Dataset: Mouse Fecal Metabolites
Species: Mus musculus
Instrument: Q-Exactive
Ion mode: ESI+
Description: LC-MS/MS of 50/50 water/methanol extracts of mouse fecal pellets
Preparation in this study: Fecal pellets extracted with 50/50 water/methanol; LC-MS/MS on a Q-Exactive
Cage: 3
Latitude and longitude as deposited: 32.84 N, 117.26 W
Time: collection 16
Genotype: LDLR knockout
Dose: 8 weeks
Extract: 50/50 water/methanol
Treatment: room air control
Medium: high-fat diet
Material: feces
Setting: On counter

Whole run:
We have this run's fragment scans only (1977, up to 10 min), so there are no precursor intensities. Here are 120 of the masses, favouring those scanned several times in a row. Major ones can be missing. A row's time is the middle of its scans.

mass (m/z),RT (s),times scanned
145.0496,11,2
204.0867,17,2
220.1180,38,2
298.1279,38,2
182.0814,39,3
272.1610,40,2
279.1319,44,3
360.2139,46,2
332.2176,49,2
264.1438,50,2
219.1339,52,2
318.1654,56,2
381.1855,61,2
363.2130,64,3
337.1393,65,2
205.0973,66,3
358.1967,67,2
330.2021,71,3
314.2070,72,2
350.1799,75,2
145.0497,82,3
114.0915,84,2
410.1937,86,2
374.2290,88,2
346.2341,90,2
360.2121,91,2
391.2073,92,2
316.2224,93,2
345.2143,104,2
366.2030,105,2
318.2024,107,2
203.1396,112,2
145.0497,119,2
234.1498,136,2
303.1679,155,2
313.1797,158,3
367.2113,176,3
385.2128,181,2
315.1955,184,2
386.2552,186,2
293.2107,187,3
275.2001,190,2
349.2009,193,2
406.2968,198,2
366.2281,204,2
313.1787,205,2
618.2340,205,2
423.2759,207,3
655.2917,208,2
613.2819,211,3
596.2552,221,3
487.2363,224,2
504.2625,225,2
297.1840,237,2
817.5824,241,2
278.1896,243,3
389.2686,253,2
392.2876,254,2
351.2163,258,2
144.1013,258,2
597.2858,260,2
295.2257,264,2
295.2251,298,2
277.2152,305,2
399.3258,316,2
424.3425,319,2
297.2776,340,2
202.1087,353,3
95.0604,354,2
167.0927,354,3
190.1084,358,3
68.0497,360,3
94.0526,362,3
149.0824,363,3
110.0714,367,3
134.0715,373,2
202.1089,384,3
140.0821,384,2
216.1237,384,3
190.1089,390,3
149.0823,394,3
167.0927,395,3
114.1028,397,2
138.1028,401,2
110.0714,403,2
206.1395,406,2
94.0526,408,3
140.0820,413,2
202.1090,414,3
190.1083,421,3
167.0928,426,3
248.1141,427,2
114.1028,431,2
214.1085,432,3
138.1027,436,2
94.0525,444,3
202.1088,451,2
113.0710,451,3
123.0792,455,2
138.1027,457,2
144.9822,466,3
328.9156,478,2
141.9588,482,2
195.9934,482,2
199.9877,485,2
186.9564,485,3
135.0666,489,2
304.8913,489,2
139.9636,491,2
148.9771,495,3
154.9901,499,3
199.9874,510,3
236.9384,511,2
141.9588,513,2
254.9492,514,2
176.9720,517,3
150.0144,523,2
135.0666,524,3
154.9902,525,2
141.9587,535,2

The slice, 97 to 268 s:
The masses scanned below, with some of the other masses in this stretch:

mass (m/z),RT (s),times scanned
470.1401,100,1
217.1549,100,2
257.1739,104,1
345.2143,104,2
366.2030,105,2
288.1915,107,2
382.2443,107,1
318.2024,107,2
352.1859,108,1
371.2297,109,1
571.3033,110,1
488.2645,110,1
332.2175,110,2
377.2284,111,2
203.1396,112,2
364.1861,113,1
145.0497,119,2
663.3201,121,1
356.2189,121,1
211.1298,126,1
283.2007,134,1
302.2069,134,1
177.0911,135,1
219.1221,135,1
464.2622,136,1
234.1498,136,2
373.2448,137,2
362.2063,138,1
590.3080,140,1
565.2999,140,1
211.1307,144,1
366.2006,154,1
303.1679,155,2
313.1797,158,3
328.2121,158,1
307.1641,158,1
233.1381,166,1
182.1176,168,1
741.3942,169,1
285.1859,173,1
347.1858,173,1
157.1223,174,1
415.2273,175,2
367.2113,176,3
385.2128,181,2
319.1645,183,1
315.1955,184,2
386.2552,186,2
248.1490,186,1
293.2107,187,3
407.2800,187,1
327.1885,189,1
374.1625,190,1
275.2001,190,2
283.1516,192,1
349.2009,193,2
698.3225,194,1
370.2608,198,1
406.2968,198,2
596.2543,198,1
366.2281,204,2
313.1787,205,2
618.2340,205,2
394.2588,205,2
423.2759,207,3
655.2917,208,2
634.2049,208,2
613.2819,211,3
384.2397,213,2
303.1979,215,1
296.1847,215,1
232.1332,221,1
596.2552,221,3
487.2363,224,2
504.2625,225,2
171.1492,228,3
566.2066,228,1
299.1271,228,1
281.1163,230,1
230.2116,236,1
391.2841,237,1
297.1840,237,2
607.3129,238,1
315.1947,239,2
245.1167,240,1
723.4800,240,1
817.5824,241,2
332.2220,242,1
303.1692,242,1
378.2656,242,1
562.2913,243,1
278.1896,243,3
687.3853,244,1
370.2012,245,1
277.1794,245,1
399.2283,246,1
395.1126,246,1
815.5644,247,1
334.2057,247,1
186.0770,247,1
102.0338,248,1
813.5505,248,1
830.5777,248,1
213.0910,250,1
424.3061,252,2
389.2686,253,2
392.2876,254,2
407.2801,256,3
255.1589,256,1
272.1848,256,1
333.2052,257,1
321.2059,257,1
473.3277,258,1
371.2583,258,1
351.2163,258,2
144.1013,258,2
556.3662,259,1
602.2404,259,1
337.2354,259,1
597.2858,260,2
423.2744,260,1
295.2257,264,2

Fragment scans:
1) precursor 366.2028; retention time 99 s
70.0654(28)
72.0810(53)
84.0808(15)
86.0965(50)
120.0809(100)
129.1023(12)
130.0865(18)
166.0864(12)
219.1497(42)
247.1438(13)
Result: [M+H]+ of C18H27N3O5; a weak lead is Ser-Leu-Phe, CC(C)CC(NC(=O)C(N)CO)C(=O)NC(Cc1ccccc1)C(=O)O or something close to it. (p = 0.52).
Assigned peaks:
- m/z 247.1438 C14H19N2O2+
- m/z 219.1497 C13H19N2O+
- m/z 166.0864 C9H12NO2+
- m/z 130.0865 C6H12NO2+
- m/z 129.1023 C6H13N2O+
- m/z 120.0809 C8H10N+
- m/z 86.0965 C5H12N+
- m/z 84.0808 C5H10N+
- m/z 72.0810 C4H10N+
- m/z 70.0654 C4H8N+

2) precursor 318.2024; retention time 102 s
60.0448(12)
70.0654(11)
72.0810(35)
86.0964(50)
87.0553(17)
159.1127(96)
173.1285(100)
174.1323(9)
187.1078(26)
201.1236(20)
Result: C14H28N3O5+; most likely C14H27N3O5 as [M+H]+. No structure assigned. (p = 0.98). Class: Carboxylic acids and derivatives.
Chance of each structure for C14H27N3O5 [M+H]+:
- Ser-Val-Ile, CCC(C)C(NC(=O)C(NC(=O)C(N)CO)C(C)C)C(=O)O (0.20)
- Ser-Val-Leu, CC(C)CC(NC(=O)C(NC(=O)C(N)CO)C(C)C)C(=O)O (0.15)
- Ser-Leu-Val, CC(C)CC(NC(=O)C(N)CO)C(=O)NC(C(=O)O)C(C)C (0.07)
- something else (0.58)
Assigned peaks:
- m/z 201.1236 C9H17N2O3+
- m/z 187.1078 C8H15N2O3+
- m/z 173.1285 C8H17N2O2+
- m/z 159.1127 C7H15N2O2+
- m/z 87.0553 C3H7N2O+
- m/z 86.0964 C5H12N+
- m/z 72.0810 C4H10N+
- m/z 70.0654 C4H8N+
- m/z 60.0448 C2H6NO+

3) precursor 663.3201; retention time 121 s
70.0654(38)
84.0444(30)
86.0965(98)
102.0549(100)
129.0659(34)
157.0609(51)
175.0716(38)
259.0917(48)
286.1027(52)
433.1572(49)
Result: C27H47N6O13+; most likely C27H46N6O13 as [M+H]+. No structure assigned. (p = 0.98).
Assigned peaks:
- m/z 433.1572 C16H25N4O10+
- m/z 286.1027 C11H16N3O6+
- m/z 259.0917 C10H15N2O6+
- m/z 157.0609 C6H9N2O3+
- m/z 129.0659 C5H9N2O2+
- m/z 102.0549 C4H8NO2+
- m/z 86.0965 C5H12N+
- m/z 84.0444 C4H6NO+
- m/z 70.0654 C4H8N+

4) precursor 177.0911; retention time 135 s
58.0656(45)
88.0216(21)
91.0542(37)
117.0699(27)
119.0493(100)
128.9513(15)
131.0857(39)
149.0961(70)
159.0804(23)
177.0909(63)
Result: The ion is C11H13O2+. (p = 1.00).
Assigned peaks:
- m/z 177.0909 precursor
- m/z 159.0804 C11H11O+
- m/z 149.0961 C10H13O+
- m/z 131.0857 C10H11+
- m/z 119.0493 C8H7O+
- m/z 117.0699 C9H9+
- m/z 91.0542 C7H7+

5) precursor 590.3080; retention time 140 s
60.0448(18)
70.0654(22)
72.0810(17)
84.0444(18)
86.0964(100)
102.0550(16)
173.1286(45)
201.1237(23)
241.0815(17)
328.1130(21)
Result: C25H44N5O11+; most likely C25H43N5O11 as [M+H]+. No structure assigned. (p = 0.98). Class: Polypeptides.
Assigned peaks:
- m/z 328.1130 C13H18N3O7+
- m/z 241.0815 C10H13N2O5+
- m/z 201.1237 C9H17N2O3+
- m/z 173.1286 C8H17N2O2+
- m/z 102.0550 C4H8NO2+
- m/z 86.0964 C5H12N+
- m/z 84.0444 C4H6NO+
- m/z 72.0810 C4H10N+
- m/z 70.0654 C4H8N+
- m/z 60.0448 C2H6NO+

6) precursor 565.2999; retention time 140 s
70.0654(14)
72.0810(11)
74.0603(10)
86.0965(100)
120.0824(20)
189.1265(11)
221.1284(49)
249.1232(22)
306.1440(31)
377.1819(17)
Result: C26H41N6O8+; most likely C26H40N6O8 as [M+H]+. No structure assigned. (p = 0.94).
Assigned peaks:
- m/z 377.1819 C18H25N4O5+
- m/z 306.1440 C15H20N3O4+
- m/z 249.1232 C13H17N2O3+
- m/z 221.1284 C12H17N2O2+
- m/z 189.1265 C13H17O+
- m/z 86.0965 C5H12N+
- m/z 74.0603 C3H8NO+
- m/z 72.0810 C4H10N+
- m/z 70.0654 C4H8N+

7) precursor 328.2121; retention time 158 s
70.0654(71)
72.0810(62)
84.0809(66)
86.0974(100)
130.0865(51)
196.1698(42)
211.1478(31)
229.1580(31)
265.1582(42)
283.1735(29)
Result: Best ion formula, uncertain: C17H30NO5+. (p = 0.55).
Assigned peaks:
- m/z 229.1580 C16H21O+
- m/z 211.1478 C16H19+
- m/z 196.1698 C12H22NO+
- m/z 130.0865 C6H12NO2+
- m/z 86.0974 C5H12N+
- m/z 84.0809 C5H10N+
- m/z 72.0810 C4H10N+
- m/z 70.0654 C4H8N+

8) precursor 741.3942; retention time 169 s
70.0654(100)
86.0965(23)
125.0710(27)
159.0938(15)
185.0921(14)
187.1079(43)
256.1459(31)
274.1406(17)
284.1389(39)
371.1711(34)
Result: C36H53N8O9+; most likely C36H52N8O9 as [M+H]+. No structure assigned. (p = 0.98). Class: Polypeptides.
Assigned peaks:
- m/z 284.1389 C16H18N3O2+
- m/z 187.1079 C8H15N2O3+
- m/z 185.0921 C8H13N2O3+
- m/z 125.0710 C6H9N2O+
- m/z 86.0965 C5H12N+
- m/z 70.0654 C4H8N+

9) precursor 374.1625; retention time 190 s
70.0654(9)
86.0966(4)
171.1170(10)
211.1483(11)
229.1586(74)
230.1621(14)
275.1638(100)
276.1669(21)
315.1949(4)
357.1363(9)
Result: Fragments with one fitting formula: 171.1170 C13H15+, 70.0654 C4H8N+. No formula scored well. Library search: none.

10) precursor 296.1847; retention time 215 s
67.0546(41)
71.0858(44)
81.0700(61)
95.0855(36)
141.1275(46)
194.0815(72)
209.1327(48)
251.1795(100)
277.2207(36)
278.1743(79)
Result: Best ion formula, uncertain: C16H26NO4+. (p = 0.55).
Assigned peaks:
- m/z 278.1743 C16H24NO3+
- m/z 194.0815 C10H12NO3+
- m/z 141.1275 C9H17O+
- m/z 95.0855 C7H11+
- m/z 81.0700 C6H9+
- m/z 71.0858 C5H11+
- m/z 67.0546 C5H7+

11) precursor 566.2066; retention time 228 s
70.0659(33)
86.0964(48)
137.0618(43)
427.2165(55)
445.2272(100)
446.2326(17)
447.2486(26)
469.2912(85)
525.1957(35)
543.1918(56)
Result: Fragments with one fitting formula: 86.0964 C5H12N+, 70.0659 C4H8N+. Possible markers: 86.0964 (leucine or isoleucine immonium), 70.0659 (proline immonium). No formula scored well. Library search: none.

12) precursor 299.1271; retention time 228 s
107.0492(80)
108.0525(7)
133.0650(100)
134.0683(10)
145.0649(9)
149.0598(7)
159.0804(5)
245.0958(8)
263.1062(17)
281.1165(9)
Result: Level 2: Enterolactone | C18H18O4 | [M+H]+ | O=C1OCC(Cc2cccc(O)c2)C1Cc1cccc(O)c1.
Assigned peaks:
- m/z 281.1165 C18H17O3+
- m/z 263.1062 C18H15O2+
- m/z 245.0958 C18H13O+
- m/z 159.0804 C11H11O+
- m/z 149.0598 C9H9O2+
- m/z 145.0649 C10H9O+
- m/z 133.0650 C9H9O+
- m/z 107.0492 C7H7O+ (*Cc1cccc(O)c1)

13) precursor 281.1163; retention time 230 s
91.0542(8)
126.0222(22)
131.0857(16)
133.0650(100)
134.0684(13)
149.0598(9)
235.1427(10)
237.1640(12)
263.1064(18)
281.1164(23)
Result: Comes out with scan 12, and the two masses fit one molecule, C18H18O4, as [M+H]+ there and [M+H-H2O]+ here. So this ion is probably C18H17O3+.
Assigned peaks:
- m/z 281.1164 precursor
- m/z 263.1064 C18H15O2+
- m/z 149.0598 C9H9O2+
- m/z 133.0650 C9H9O+
- m/z 131.0857 C10H11+
- m/z 91.0542 C7H7+

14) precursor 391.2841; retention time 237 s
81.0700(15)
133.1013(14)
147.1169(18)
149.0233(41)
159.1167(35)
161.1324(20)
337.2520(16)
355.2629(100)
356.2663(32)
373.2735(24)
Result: [M+H]+ of C24H38O4; probably 12-Ketolithocholic acid, CC(CCC(=O)O)C1CCC2C3CCC4CC(O)CCC4(C)C3CC(=O)C12C or a near isomer. (p = 0.71).
Chance of each structure for C24H38O4 [M+H]+:
- 12-Ketolithocholic acid, CC(CCC(=O)O)C1CCC2C3CCC4CC(O)CCC4(C)C3CC(=O)C12C (0.27)
- 3beta-Hydroxy-11-oxo-5beta-cholan-24-oic Acid, CC(CCC(=O)O)C1CCC2C3CCC4CC(O)CCC4(C)C3C(=O)CC12C (0.12)
- 3alpha,7beta-Dihydroxy-5beta-chol-22-en-24-oic Acid, CC(C=CC(=O)O)C1CCC2C3C(O)CC4CC(O)CCC4(C)C3CCC12C (0.06)
- 7beta-Hydroxy-12-oxo-5beta-cholan-24-oic Acid, CC(CCC(=O)O)C1CCC2C3C(O)CC4CCCCC4(C)C3CC(=O)C12C (0.05)
- something else (0.50)
Assigned peaks:
- m/z 373.2735 C24H37O3+
- m/z 355.2629 C24H35O2+
- m/z 337.2520 C24H33O+
- m/z 161.1324 C12H17+
- m/z 159.1167 C12H15+
- m/z 149.0233 C8H5O3+
- m/z 147.1169 C11H15+
- m/z 133.1013 C10H13+
- m/z 81.0700 C6H9+

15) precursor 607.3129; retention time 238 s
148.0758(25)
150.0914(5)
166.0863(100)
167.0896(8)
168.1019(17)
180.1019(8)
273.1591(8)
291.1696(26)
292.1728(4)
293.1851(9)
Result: Best ion formula, uncertain: C33H43N4O7+. (p = 0.88). Class: Tetrapyrroles and derivatives.
Assigned peaks:
- m/z 293.1851 C16H25N2O3+
- m/z 291.1696 C16H23N2O3+
- m/z 273.1591 C16H21N2O2+
- m/z 180.1019 C10H14NO2+
- m/z 168.1019 C9H14NO2+
- m/z 166.0863 C9H12NO2+
- m/z 150.0914 C9H12NO+
- m/z 148.0758 C9H10NO+

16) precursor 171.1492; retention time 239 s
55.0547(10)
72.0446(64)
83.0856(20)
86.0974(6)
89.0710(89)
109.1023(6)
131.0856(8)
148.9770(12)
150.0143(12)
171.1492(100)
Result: [M+H]+ of C9H18N2O; best candidate, uncertain: 3-Cyclohexyl-1,1-dimethylurea, CN(C)C(=O)NC1CCCCC1. (p = 0.61).
Chance of each structure for C9H18N2O [M+H]+:
- 3-Cyclohexyl-1,1-dimethylurea, CN(C)C(=O)NC1CCCCC1 (0.61)
- something else (0.39)
Assigned peaks:
- m/z 171.1492 precursor
- m/z 109.1023 C8H13+
- m/z 89.0710 C3H9N2O+
- m/z 86.0974 C5H12N+
- m/z 83.0856 C6H11+
- m/z 72.0446 C3H6NO+
- m/z 55.0547 C4H7+

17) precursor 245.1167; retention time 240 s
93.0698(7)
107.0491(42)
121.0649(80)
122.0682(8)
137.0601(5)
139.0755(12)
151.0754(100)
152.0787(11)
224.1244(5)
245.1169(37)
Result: [M+H]+ of C15H16O3; probably Batatasin IV, COc1cc(O)cc(CCc2ccccc2O)c1 or a near isomer. (p = 0.85). Class: Stilbenes.
Chance of each structure for C15H16O3 [M+H]+:
- Batatasin IV, COc1cc(O)cc(CCc2ccccc2O)c1 (0.42)
- COc1cc(O)cc(CCc2ccc(O)cc2)c1 (0.23)
- batatasin III, COc1cc(O)cc(CCc2cccc(O)c2)c1 (0.09)
- something else (0.26)
Assigned peaks:
- m/z 245.1169 precursor
- m/z 151.0754 C9H11O2+
- m/z 139.0755 C8H11O2+
- m/z 137.0601 C8H9O2+
- m/z 121.0649 C8H9O+
- m/z 107.0491 C7H7O+
- m/z 93.0698 C7H9+

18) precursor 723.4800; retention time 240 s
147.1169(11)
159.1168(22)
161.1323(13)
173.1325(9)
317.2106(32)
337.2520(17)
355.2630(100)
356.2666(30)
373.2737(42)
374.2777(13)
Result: Fragments with one fitting formula: 173.1325 C13H17+, 161.1323 C12H17+, 159.1168 C12H15+, 147.1169 C11H15+. No formula scored well. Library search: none.

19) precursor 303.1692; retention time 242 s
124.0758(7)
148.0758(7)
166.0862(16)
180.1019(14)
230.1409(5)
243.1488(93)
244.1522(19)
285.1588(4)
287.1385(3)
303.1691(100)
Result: [M+H]+ of C17H22N2O3; a weak lead is CCC1=C(C)C(=O)NC1=Cc1[nH]c(C)c(CCC(=O)O)c1C or something close to it. (p = 0.52). Class: Tetrapyrroles and derivatives.
Chance of each structure for C17H22N2O3 [M+H]+:
- CCC1=C(C)C(=O)NC1=Cc1[nH]c(C)c(CCC(=O)O)c1C (0.29)
- CCC1=C(CC)C(=Cc2[nH]cc(CCC(=O)O)c2C)NC1=O (0.05)
- CCC1=C(C)C(=O)NC1=Cc1cc(C)c(CCCC(=O)O)[nH]1 (0.04)
- something else (0.62)
Assigned peaks:
- m/z 303.1691 precursor
- m/z 285.1588 C17H21N2O2+
- m/z 243.1488 C15H19N2O+
- m/z 180.1019 C10H14NO2+
- m/z 166.0862 C9H12NO2+
- m/z 148.0758 C9H10NO+
- m/z 124.0758 C7H10NO+

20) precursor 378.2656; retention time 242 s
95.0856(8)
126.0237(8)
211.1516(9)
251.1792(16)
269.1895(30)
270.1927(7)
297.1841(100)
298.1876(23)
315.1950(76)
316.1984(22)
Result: C22H36NO4+; most likely C22H32O4 as [M+NH4]+. No structure assigned. (p = 0.88). Class: Prenol lipids.
Assigned peaks:
- m/z 315.1950 C20H27O3+
- m/z 297.1841 C20H25O2+
- m/z 269.1895 C19H25O+
- m/z 251.1792 C19H23+
- m/z 95.0856 C7H11+

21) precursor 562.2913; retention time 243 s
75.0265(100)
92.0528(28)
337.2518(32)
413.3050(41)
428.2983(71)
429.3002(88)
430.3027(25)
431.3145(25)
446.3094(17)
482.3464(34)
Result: No formula scored well. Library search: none.

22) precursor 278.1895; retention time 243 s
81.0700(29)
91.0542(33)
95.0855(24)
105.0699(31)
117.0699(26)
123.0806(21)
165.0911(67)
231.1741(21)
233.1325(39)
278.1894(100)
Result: The ion is C20H24N+. (p = 0.95). Class: Dibenzocycloheptenes.
Assigned peaks:
- m/z 278.1894 precursor
- m/z 233.1325 C18H17+
- m/z 117.0699 C9H9+
- m/z 105.0699 C8H9+
- m/z 95.0855 C7H11+
- m/z 91.0542 C7H7+
- m/z 81.0700 C6H9+

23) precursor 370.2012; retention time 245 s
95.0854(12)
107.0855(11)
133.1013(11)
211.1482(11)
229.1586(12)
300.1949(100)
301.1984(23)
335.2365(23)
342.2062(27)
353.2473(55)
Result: Losses from the precursor: CO to 342.2062. Fragments with one fitting formula: 133.1013 C10H13+, 107.0855 C8H11+, 95.0854 C7H11+. No formula scored well. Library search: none.

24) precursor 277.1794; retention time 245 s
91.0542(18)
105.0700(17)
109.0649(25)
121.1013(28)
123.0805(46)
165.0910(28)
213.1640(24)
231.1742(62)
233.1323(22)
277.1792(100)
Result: [M+H]+ of C17H24O3; best candidate, uncertain: 13-Keto-8(14)-Podocarpen-18-oic acid, CC1(C(=O)O)CCCC2(C)C3CCC(=O)C=C3CCC12. (p = 0.61).
Chance of each structure for C17H24O3 [M+H]+:
- 13-Keto-8(14)-Podocarpen-18-oic acid, CC1(C(=O)O)CCCC2(C)C3CCC(=O)C=C3CCC12 (0.61)
- something else (0.39)
Assigned peaks:
- m/z 277.1792 precursor
- m/z 231.1742 C16H23O+
- m/z 213.1640 C16H21+
- m/z 165.0910 C10H13O2+
- m/z 123.0805 C8H11O+
- m/z 121.1013 C9H13+
- m/z 109.0649 C7H9O+
- m/z 105.0700 C8H9+
- m/z 91.0542 C7H7+

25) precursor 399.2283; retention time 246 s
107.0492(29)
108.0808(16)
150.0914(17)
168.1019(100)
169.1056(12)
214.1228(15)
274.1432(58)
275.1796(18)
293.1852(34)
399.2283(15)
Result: C23H31N2O4+; most likely C23H30N2O4 as [M+H]+. No structure assigned. (p = 0.81).
Assigned peaks:
- m/z 399.2283 precursor
- m/z 293.1852 C16H25N2O3+
- m/z 275.1796 C21H23+
- m/z 274.1432 C16H20NO3+
- m/z 214.1228 C14H16NO+
- m/z 168.1019 C9H14NO2+
- m/z 150.0914 C9H12NO+
- m/z 108.0808 C7H10N+
- m/z 107.0492 C7H7O+

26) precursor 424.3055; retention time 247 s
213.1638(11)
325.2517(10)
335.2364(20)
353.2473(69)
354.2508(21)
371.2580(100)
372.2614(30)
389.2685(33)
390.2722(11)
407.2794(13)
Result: [M+NH4]+ of C24H38O5; probably 3-alpha-7-beta-12-keto, CC(CCC(=O)O)C1CCC2C3C(O)CC4CC(O)CCC4(C)C3CC(=O)C12C or a near isomer. (p = 0.84). Class: Steroids and steroid derivatives.
Chance of each structure for C24H38O5 [M+NH4]+:
- 3-alpha-7-beta-12-keto, CC(CCC(=O)O)C1CCC2C3C(O)CC4CC(O)CCC4(C)C3CC(=O)C12C (0.46)
- CC(CCC(=O)O)C1CCC2C3C(=O)C(O)C4CC(O)CCC4(C)C3CCC12C (0.05)
- 3alpha,12beta-Dihydroxy-11-oxo-5beta-cholan-24-oic Acid, CC(CCC(=O)O)C1CCC2C3CCC4CC(O)CCC4(C)C3C(=O)C(O)C12C (0.04)
- CC(CCC(=O)O)C1CCC2C3OC(=O)CC4CC(O)CCC4(C)C3CCC12C (0.03)
- CC(CCC(=O)O)C1CC(=O)C2C3CCC4CC(O)CCC4(C)C3CC(O)C12C (0.03)
- something else (0.39)
Assigned peaks:
- m/z 407.2794 C24H39O5+
- m/z 389.2685 C24H37O4+
- m/z 371.2580 C24H35O3+
- m/z 353.2473 C24H33O2+
- m/z 335.2364 C24H31O+
- m/z 325.2517 C23H33O+
- m/z 213.1638 C16H21+

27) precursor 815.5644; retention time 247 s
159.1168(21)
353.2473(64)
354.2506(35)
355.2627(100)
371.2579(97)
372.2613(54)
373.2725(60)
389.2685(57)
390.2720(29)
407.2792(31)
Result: Fragments with one fitting formula: 159.1168 C12H15+. No formula scored well. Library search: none.

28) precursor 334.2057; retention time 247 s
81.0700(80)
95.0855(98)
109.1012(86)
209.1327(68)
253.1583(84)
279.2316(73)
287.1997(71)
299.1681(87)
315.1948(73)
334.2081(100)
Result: Losses from the precursor: H2O + NH3 to 299.1681. Fragments with one fitting formula: 109.1012 C8H13+, 95.0855 C7H11+, 81.0700 C6H9+. No formula scored well. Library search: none.

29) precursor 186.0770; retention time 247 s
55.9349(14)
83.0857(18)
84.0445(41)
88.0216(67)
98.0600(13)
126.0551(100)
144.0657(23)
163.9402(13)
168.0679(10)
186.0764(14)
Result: Best ion formula, uncertain: C8H12NO4+. (p = 0.78).
Assigned peaks:
- m/z 186.0764 precursor
- m/z 144.0657 C6H10NO3+
- m/z 126.0551 C6H8NO2+
- m/z 98.0600 C5H8NO+
- m/z 84.0445 C4H6NO+
- m/z 83.0857 C6H11+

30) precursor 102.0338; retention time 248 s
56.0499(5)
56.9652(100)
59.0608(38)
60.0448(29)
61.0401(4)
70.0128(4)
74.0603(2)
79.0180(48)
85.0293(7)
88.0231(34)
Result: Fragments with one fitting formula: 85.0293 C4H5O2+. No formula scored well. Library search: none.

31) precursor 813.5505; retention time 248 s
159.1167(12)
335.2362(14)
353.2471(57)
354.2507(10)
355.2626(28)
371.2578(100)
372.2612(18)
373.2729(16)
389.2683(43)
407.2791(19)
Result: Elutes with scan 26, and the two masses fit one molecule, C24H38O5, as [M+NH4]+ there and [2M+H]+ here. That would make the ion C48H77O10+.
Assigned peaks:
- m/z 407.2791 C24H39O5+
- m/z 389.2683 C24H37O4+
- m/z 373.2729 C24H37O3+
- m/z 371.2578 C24H35O3+
- m/z 355.2626 C24H35O2+
- m/z 353.2471 C24H33O2+
- m/z 335.2362 C24H31O+
- m/z 159.1167 C12H15+

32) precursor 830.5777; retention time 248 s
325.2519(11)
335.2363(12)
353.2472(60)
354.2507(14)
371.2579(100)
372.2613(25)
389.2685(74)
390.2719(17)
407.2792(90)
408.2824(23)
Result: Comes out with scan 26, and the two masses fit one molecule, C24H38O5, as [M+NH4]+ there and [2M+NH4]+ here. From this scan alone: [2M+NH4]+ of C24H38O5; probably 3-Dehydrocholic acid, CC(CCC(=O)O)C1CCC2C3C(O)CC4CC(=O)CCC4(C)C3CC(O)C12C or a near isomer. (p = 0.77). Class: Steroids and steroid derivatives. This ion alone may not settle the call.
Assigned peaks:
- m/z 407.2792 C24H39O5+
- m/z 389.2685 C24H37O4+
- m/z 371.2579 C24H35O3+
- m/z 353.2472 C24H33O2+
- m/z 335.2363 C24H31O+
- m/z 325.2519 C23H33O+

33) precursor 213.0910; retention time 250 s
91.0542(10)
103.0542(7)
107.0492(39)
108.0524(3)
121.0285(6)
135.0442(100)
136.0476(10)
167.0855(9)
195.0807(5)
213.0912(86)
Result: The ion is C14H13O2+. (p = 1.00). Class: Stilbenes.
Assigned peaks:
- m/z 213.0912 precursor
- m/z 195.0807 C14H11O+
- m/z 167.0855 C13H11+
- m/z 135.0442 C8H7O2+
- m/z 121.0285 C7H5O2+
- m/z 107.0492 C7H7O+
- m/z 103.0542 C8H7+
- m/z 91.0542 C7H7+

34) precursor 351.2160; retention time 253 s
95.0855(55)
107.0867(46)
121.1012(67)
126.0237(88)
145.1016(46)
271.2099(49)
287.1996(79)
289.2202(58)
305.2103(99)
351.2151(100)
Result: The ion is C20H31O5+. (p = 0.98).
Assigned peaks:
- m/z 351.2151 precursor
- m/z 305.2103 C19H29O3+
- m/z 287.1996 C19H27O2+
- m/z 145.1016 C11H13+
- m/z 121.1012 C9H13+
- m/z 107.0867 C8H11+
- m/z 95.0855 C7H11+

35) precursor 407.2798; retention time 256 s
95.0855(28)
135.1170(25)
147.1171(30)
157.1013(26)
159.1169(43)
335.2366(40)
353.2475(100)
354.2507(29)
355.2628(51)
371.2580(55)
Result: Comes out with scan 26, and together they fit one molecule, C24H38O5, as [M+NH4]+ there and [M+H]+ here. From this scan alone: C24H38O5, [M+H]+: CC(CCC(=O)O)C1CCC2C3C(=O)C(O)C4CC(O)CCC4(C)C3CCC12C or an isomer (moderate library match).
Assigned peaks:
- m/z 371.2580 C24H35O3+
- m/z 353.2475 C24H33O2+
- m/z 335.2366 C24H31O+
- m/z 159.1169 C12H15+
- m/z 157.1013 C12H13+
- m/z 147.1171 C11H15+
- m/z 135.1170 C10H15+
- m/z 95.0855 C7H11+

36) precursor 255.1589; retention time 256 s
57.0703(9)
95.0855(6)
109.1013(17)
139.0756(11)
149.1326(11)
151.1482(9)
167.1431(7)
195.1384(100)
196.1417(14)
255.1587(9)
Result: C14H23O4+; most likely C14H22O4 as [M+H]+. No structure assigned. (p = 0.91).
Assigned peaks:
- m/z 255.1587 precursor
- m/z 195.1384 C12H19O2+
- m/z 167.1431 C11H19O+
- m/z 151.1482 C11H19+
- m/z 149.1326 C11H17+
- m/z 139.0756 C8H11O2+
- m/z 109.1013 C8H13+
- m/z 95.0855 C7H11+
- m/z 57.0703 C4H9+

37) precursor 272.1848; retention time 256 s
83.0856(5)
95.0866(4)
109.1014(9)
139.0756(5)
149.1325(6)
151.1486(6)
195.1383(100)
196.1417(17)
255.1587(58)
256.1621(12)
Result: Comes out with scan 36, and together they fit one molecule, C14H22O4, as [M+H]+ there and [M+NH4]+ here. So this ion is probably C14H26NO4+.
Assigned peaks:
- m/z 255.1587 C14H23O4+
- m/z 195.1383 C12H19O2+
- m/z 151.1486 C11H19+
- m/z 149.1325 C11H17+
- m/z 139.0756 C8H11O2+
- m/z 109.1014 C8H13+
- m/z 83.0856 C6H11+

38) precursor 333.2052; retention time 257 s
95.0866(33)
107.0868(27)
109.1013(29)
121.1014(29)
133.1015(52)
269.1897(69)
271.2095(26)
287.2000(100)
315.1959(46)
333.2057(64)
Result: C20H29O4+; most likely C20H28O4 as [M+H]+. No structure assigned. (p = 0.95). Class: Prenol lipids.
Assigned peaks:
- m/z 333.2057 precursor
- m/z 315.1959 C20H27O3+
- m/z 287.2000 C19H27O2+
- m/z 269.1897 C19H25O+
- m/z 133.1015 C10H13+
- m/z 121.1014 C9H13+
- m/z 109.1013 C8H13+
- m/z 95.0866 C7H11+

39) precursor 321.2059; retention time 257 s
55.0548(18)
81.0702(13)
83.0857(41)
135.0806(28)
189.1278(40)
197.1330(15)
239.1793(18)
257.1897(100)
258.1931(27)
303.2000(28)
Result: C19H29O4+; most likely C19H28O4 as [M+H]+. No structure assigned. (p = 0.99).
Chance of each structure for C19H28O4 [M+H]+:
- CC1(C(=O)O)CCCC2(C)C1CC(=O)C13CC(O)C(CCC12)C3 (0.06)
- CC1(C(=O)O)CCCC2(C)C3CC4(O)CCC3(CCC12)CC4=O (0.04)
- CC1(C(=O)O)CCCC2(C)C3CCC4(O)CC3(CCC12)CC4=O (0.03)
- something else (0.87)
Assigned peaks:
- m/z 257.1897 C18H25O+
- m/z 239.1793 C18H23+
- m/z 189.1278 C13H17O+
- m/z 135.0806 C9H11O+
- m/z 83.0857 C6H11+
- m/z 81.0702 C6H9+
- m/z 55.0548 C4H7+

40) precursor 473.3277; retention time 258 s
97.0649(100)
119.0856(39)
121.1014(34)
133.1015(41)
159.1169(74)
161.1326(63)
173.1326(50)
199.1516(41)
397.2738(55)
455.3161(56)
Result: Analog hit: Asiatic Acid | CC1CCC2(C(=O)O)CCC3(C)C(=CCC4C5(C)CC(O)C(O)C(C)(CO)C5CCC43C)C2C1C | [M+H-H2O]+ | delta +1.9793 | +O -CH2. Ion formula C29H45O5+. The formula is firmer than the structure.
Assigned peaks:
- m/z 455.3161 C29H43O4+
- m/z 173.1326 C13H17+
- m/z 161.1326 C12H17+
- m/z 159.1169 C12H15+
- m/z 133.1015 C10H13+
- m/z 121.1014 C9H13+
- m/z 119.0856 C9H11+
- m/z 97.0649 C6H9O+

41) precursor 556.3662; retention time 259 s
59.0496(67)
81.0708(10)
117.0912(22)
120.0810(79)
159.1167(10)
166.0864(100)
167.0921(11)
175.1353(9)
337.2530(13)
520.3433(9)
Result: Phe-CA, CC(CCC(=O)NC(Cc1ccccc1)C(=O)O)C1CCC2C3C(O)CC4CC(O)CCC4(C)C3CC(O)C12C or a close isomer (C33H49NO6, [M+H]+). (p = 0.93).
Assigned peaks:
- m/z 520.3433 C33H46NO4+
- m/z 337.2530 C24H33O+
- m/z 166.0864 C9H12NO2+
- m/z 159.1167 C12H15+
- m/z 120.0810 C8H10N+
- m/z 117.0912 C6H13O2+
- m/z 81.0708 C6H9+
- m/z 59.0496 C3H7O+

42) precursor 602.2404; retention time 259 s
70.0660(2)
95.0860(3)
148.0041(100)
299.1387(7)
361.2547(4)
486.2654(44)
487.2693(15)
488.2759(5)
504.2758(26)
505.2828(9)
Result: [M+Na]+ of C26H45NO9S2; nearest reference O=S(=O)(O)CCNC(=O)CCC(C)C1CCC2C3CCC4CC(OS(=O)(=O)O)CCC4(C)C3CC(O)C12C, or a close isomer. Ambiguous: CC(CCC(=O)NCCS(=O)(=O)O)C1CCC2C3C(O)CC4CC(OS(=O)(=O)O)CCC4(C)C3CCC12C fits too.
Assigned peaks:
- m/z 504.2758 C26H43NNaO5S+

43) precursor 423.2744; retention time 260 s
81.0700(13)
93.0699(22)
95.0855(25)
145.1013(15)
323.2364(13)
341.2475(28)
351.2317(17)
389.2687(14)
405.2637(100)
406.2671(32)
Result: C24H39O6+; most likely C24H38O6 as [M+H]+. No structure assigned. (p = 0.95).
Assigned peaks:
- m/z 405.2637 C24H37O5+
- m/z 351.2317 C24H31O2+
- m/z 341.2475 C23H33O2+
- m/z 323.2364 C23H31O+
- m/z 145.1013 C11H13+
- m/z 95.0855 C7H11+
- m/z 93.0699 C7H9+
- m/z 81.0700 C6H9+

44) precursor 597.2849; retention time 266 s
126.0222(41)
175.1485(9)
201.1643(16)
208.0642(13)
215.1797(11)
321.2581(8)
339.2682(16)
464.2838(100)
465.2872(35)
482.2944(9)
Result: Comes out with scan 42, and together they fit one molecule, C26H45NO9S2, as [M+Na]+ there and [M+NH4]+ here. Going by this scan only: Taurochenodeoxycholic acid 3-sulfate, CC(CCC(=O)NCCS(=O)(=O)O)C1CCC2C3C(O)CC4CC(OS(=O)(=O)O)CCC4(C)C3CCC12C or a close isomer (C26H45NO9S2, [M+NH4]+). (p = 0.91). Class: Steroids and steroid derivatives.
Chance of each structure for C26H45NO9S2 [M+NH4]+:
- Taurochenodeoxycholic acid 3-sulfate, CC(CCC(=O)NCCS(=O)(=O)O)C1CCC2C3C(O)CC4CC(OS(=O)(=O)O)CCC4(C)C3CCC12C (0.38)
- Taurochenodeoxycholic acid 7-sulfate, CC(CCC(=O)NCCS(=O)(=O)O)C1CCC2C3C(OS(=O)(=O)O)CC4CC(O)CCC4(C)C3CCC12C (0.12)
- taurodeoxycholic acid 3-sulfate, CC(CCC(=O)NCCS(=O)(=O)O)C1CCC2C3CCC4CC(OS(=O)(=O)O)CCC4(C)C3CC(O)C12C (0.09)
- something else (0.41)
Assigned peaks:
- m/z 482.2944 C23H48NO5S2+
- m/z 339.2682 C24H35O+
- m/z 215.1797 C16H23+
- m/z 208.0642 C7H14NO4S+
- m/z 201.1643 C15H21+
- m/z 175.1485 C13H19+
- m/z 126.0222 C2H8NO3S+

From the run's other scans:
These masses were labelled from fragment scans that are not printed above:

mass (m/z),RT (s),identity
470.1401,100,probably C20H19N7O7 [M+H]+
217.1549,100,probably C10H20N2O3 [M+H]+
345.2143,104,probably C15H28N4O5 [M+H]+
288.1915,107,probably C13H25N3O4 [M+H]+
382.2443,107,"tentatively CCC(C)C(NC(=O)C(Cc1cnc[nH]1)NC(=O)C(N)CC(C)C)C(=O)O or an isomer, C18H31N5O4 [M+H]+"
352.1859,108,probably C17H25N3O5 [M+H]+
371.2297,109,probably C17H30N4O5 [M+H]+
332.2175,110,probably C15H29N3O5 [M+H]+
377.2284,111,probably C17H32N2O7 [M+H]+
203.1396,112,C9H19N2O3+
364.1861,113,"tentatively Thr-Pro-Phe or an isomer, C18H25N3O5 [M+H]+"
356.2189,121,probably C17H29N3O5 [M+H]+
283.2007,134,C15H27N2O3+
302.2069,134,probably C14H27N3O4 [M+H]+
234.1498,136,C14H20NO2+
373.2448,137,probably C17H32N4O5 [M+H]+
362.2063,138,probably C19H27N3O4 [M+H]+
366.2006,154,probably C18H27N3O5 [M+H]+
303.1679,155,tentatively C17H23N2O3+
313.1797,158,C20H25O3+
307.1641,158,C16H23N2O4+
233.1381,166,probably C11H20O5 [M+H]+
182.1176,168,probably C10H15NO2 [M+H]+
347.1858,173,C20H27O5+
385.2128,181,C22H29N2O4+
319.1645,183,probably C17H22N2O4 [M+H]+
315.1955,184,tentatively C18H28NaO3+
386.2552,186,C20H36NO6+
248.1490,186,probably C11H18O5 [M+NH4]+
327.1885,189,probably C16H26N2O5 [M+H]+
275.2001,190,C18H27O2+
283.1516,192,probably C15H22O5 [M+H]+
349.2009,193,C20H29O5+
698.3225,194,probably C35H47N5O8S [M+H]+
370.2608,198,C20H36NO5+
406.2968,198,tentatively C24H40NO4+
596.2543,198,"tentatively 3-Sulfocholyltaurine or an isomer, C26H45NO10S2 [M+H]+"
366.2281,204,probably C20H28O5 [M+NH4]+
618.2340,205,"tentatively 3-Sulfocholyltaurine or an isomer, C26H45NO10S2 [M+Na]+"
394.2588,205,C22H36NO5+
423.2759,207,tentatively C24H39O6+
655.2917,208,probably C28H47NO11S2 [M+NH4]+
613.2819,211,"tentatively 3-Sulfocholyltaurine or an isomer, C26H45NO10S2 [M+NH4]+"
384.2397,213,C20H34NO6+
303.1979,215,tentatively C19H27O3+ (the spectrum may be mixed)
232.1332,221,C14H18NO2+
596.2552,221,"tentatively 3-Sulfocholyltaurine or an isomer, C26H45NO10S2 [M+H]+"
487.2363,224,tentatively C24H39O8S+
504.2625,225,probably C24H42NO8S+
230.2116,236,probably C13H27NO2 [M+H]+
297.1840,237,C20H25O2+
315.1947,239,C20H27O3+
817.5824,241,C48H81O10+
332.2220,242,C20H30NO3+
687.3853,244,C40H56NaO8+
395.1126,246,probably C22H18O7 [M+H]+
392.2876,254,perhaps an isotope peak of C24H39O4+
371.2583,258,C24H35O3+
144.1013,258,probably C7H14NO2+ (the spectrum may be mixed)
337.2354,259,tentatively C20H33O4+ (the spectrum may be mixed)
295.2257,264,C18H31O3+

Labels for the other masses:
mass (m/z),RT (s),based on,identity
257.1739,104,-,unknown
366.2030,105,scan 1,"tentatively Ser-Leu-Phe or an isomer, C18H27N3O5 [M+H]+"
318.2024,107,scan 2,probably C14H27N3O5 [M+H]+
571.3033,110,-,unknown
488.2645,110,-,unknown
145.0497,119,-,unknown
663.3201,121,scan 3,probably C27H46N6O13 [M+H]+
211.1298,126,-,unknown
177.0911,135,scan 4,C11H13O2+
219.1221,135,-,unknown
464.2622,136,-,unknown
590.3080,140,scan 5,probably C25H43N5O11 [M+H]+
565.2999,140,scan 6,probably C26H40N6O8 [M+H]+
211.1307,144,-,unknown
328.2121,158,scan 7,tentatively C17H30NO5+
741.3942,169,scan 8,probably C36H52N8O9 [M+H]+
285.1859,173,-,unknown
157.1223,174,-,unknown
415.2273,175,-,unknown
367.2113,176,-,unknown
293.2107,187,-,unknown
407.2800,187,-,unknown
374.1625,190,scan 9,unknown
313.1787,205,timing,probably [M+H-2H2O]+ of the molecule that gives 366.2281 (C20H28O5)
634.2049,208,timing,probably [M+K]+ of the molecule that gives 618.2340 (tentatively 3-Sulfocholyltaurine or an isomer)
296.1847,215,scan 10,tentatively C16H26NO4+
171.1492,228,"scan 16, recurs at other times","tentatively 3-Cyclohexyl-1,1-dimethylurea, C9H18N2O [M+H]+ (perhaps background, or a peak's tail)"
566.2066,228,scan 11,unknown
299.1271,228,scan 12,"putatively Enterolactone, C18H18O4 [M+H]+"
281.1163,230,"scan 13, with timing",probably [M+H-H2O]+ of the molecule that gives 299.1271 (putatively Enterolactone)
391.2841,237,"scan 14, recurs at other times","likely 12-Ketolithocholic acid or an isomer, C24H38O4 [M+H]+ (perhaps background, or a peak's tail)"
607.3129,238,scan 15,tentatively C33H43N4O7+
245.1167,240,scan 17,"likely Batatasin IV or an isomer, C15H16O3 [M+H]+"
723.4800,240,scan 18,unknown
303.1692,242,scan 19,"tentatively CCC1=C(C)C(=O)NC1=Cc1[nH]c(C)c(CCC(=O)O)c1C or an isomer, C17H22N2O3 [M+H]+"
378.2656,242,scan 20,probably C22H32O4 [M+NH4]+
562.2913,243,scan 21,unknown
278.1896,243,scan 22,C20H24N+
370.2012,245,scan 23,unknown
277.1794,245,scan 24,"tentatively 13-Keto-8(14)-Podocarpen-18-oic acid, C17H24O3 [M+H]+"
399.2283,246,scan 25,probably C23H30N2O4 [M+H]+
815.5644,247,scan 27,unknown
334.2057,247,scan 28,unknown
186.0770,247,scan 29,tentatively C8H12NO4+
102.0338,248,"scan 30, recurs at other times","unknown (perhaps background, or a peak's tail)"
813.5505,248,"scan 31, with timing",probably [2M+H]+ of the molecule that gives 424.3061 (likely 3-alpha-7-beta-12-keto or an isomer)
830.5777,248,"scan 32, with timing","likely 3-Dehydrocholic acid or an isomer, C24H38O5 [2M+NH4]+, though it may just be [2M+NH4]+ of the molecule that gives 424.3061 (likely 3-alpha-7-beta-12-keto or an isomer)"
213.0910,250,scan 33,C14H13O2+
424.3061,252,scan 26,"likely 3-alpha-7-beta-12-keto or an isomer, C24H38O5 [M+NH4]+"
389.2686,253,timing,probably [M+H-H2O]+ of the molecule that gives 424.3061 (likely 3-alpha-7-beta-12-keto or an isomer)
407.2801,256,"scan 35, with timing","tentatively CC(CCC(=O)O)C1CCC2C3C(=O)C(O)C4CC(O)CCC4(C)C3CCC12C or an isomer, C24H38O5 [M+H]+, though it may just be [M+H]+ of the molecule that gives 424.3061 (likely 3-alpha-7-beta-12-keto or an isomer)"
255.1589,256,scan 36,probably C14H22O4 [M+H]+
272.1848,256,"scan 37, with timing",probably [M+NH4]+ of the molecule that gives 255.1589 (C14H22O4)
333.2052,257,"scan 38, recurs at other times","probably C20H28O4 [M+H]+ (perhaps background, or a peak's tail)"
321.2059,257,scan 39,probably C19H28O4 [M+H]+
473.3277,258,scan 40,C29H45O5+
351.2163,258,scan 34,C20H31O5+
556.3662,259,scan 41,"Phe-CA or an isomer, C33H49NO6 [M+H]+"
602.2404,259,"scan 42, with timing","tentatively CC(CCC(=O)NCCS(=O)(=O)O)C1CCC2C3CCC4CC(OS(=O)(=O)O)CCC4(C)C3CC(O)C12C or an isomer, C26H45NO9S2 [M+Na]+, though it may just be [M+Na]+ of the molecule that gives 597.2858 (Taurochenodeoxycholic acid 3-sulfate or an isomer)"
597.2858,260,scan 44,"Taurochenodeoxycholic acid 3-sulfate or an isomer, C26H45NO9S2 [M+NH4]+"
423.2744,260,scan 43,probably C24H38O6 [M+H]+

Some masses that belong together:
- At 204 s, 2 masses probably come from one molecule, C20H28O5: 366.2281 [M+NH4]+ and 313.1787 [M+H-2H2O]+.
- At 205 s, 2 masses probably come from one molecule, tentatively 3-Sulfocholyltaurine or an isomer (C26H45NO10S2): 618.2340 [M+Na]+ and 634.2049 [M+K]+.
- At 228 s, 2 masses probably come from one molecule, putatively Enterolactone (C18H18O4): 299.1271 [M+H]+ and 281.1163 [M+H-H2O]+.
- At 252 s, 3 masses probably come from one molecule, likely 3-alpha-7-beta-12-keto or an isomer (C24H38O5): 424.3061 [M+NH4]+, 389.2686 [M+H-H2O]+ and 813.5505 [2M+H]+.
- At 256 s, 2 masses probably come from one molecule, C14H22O4: 255.1589 [M+H]+ and 272.1848 [M+NH4]+.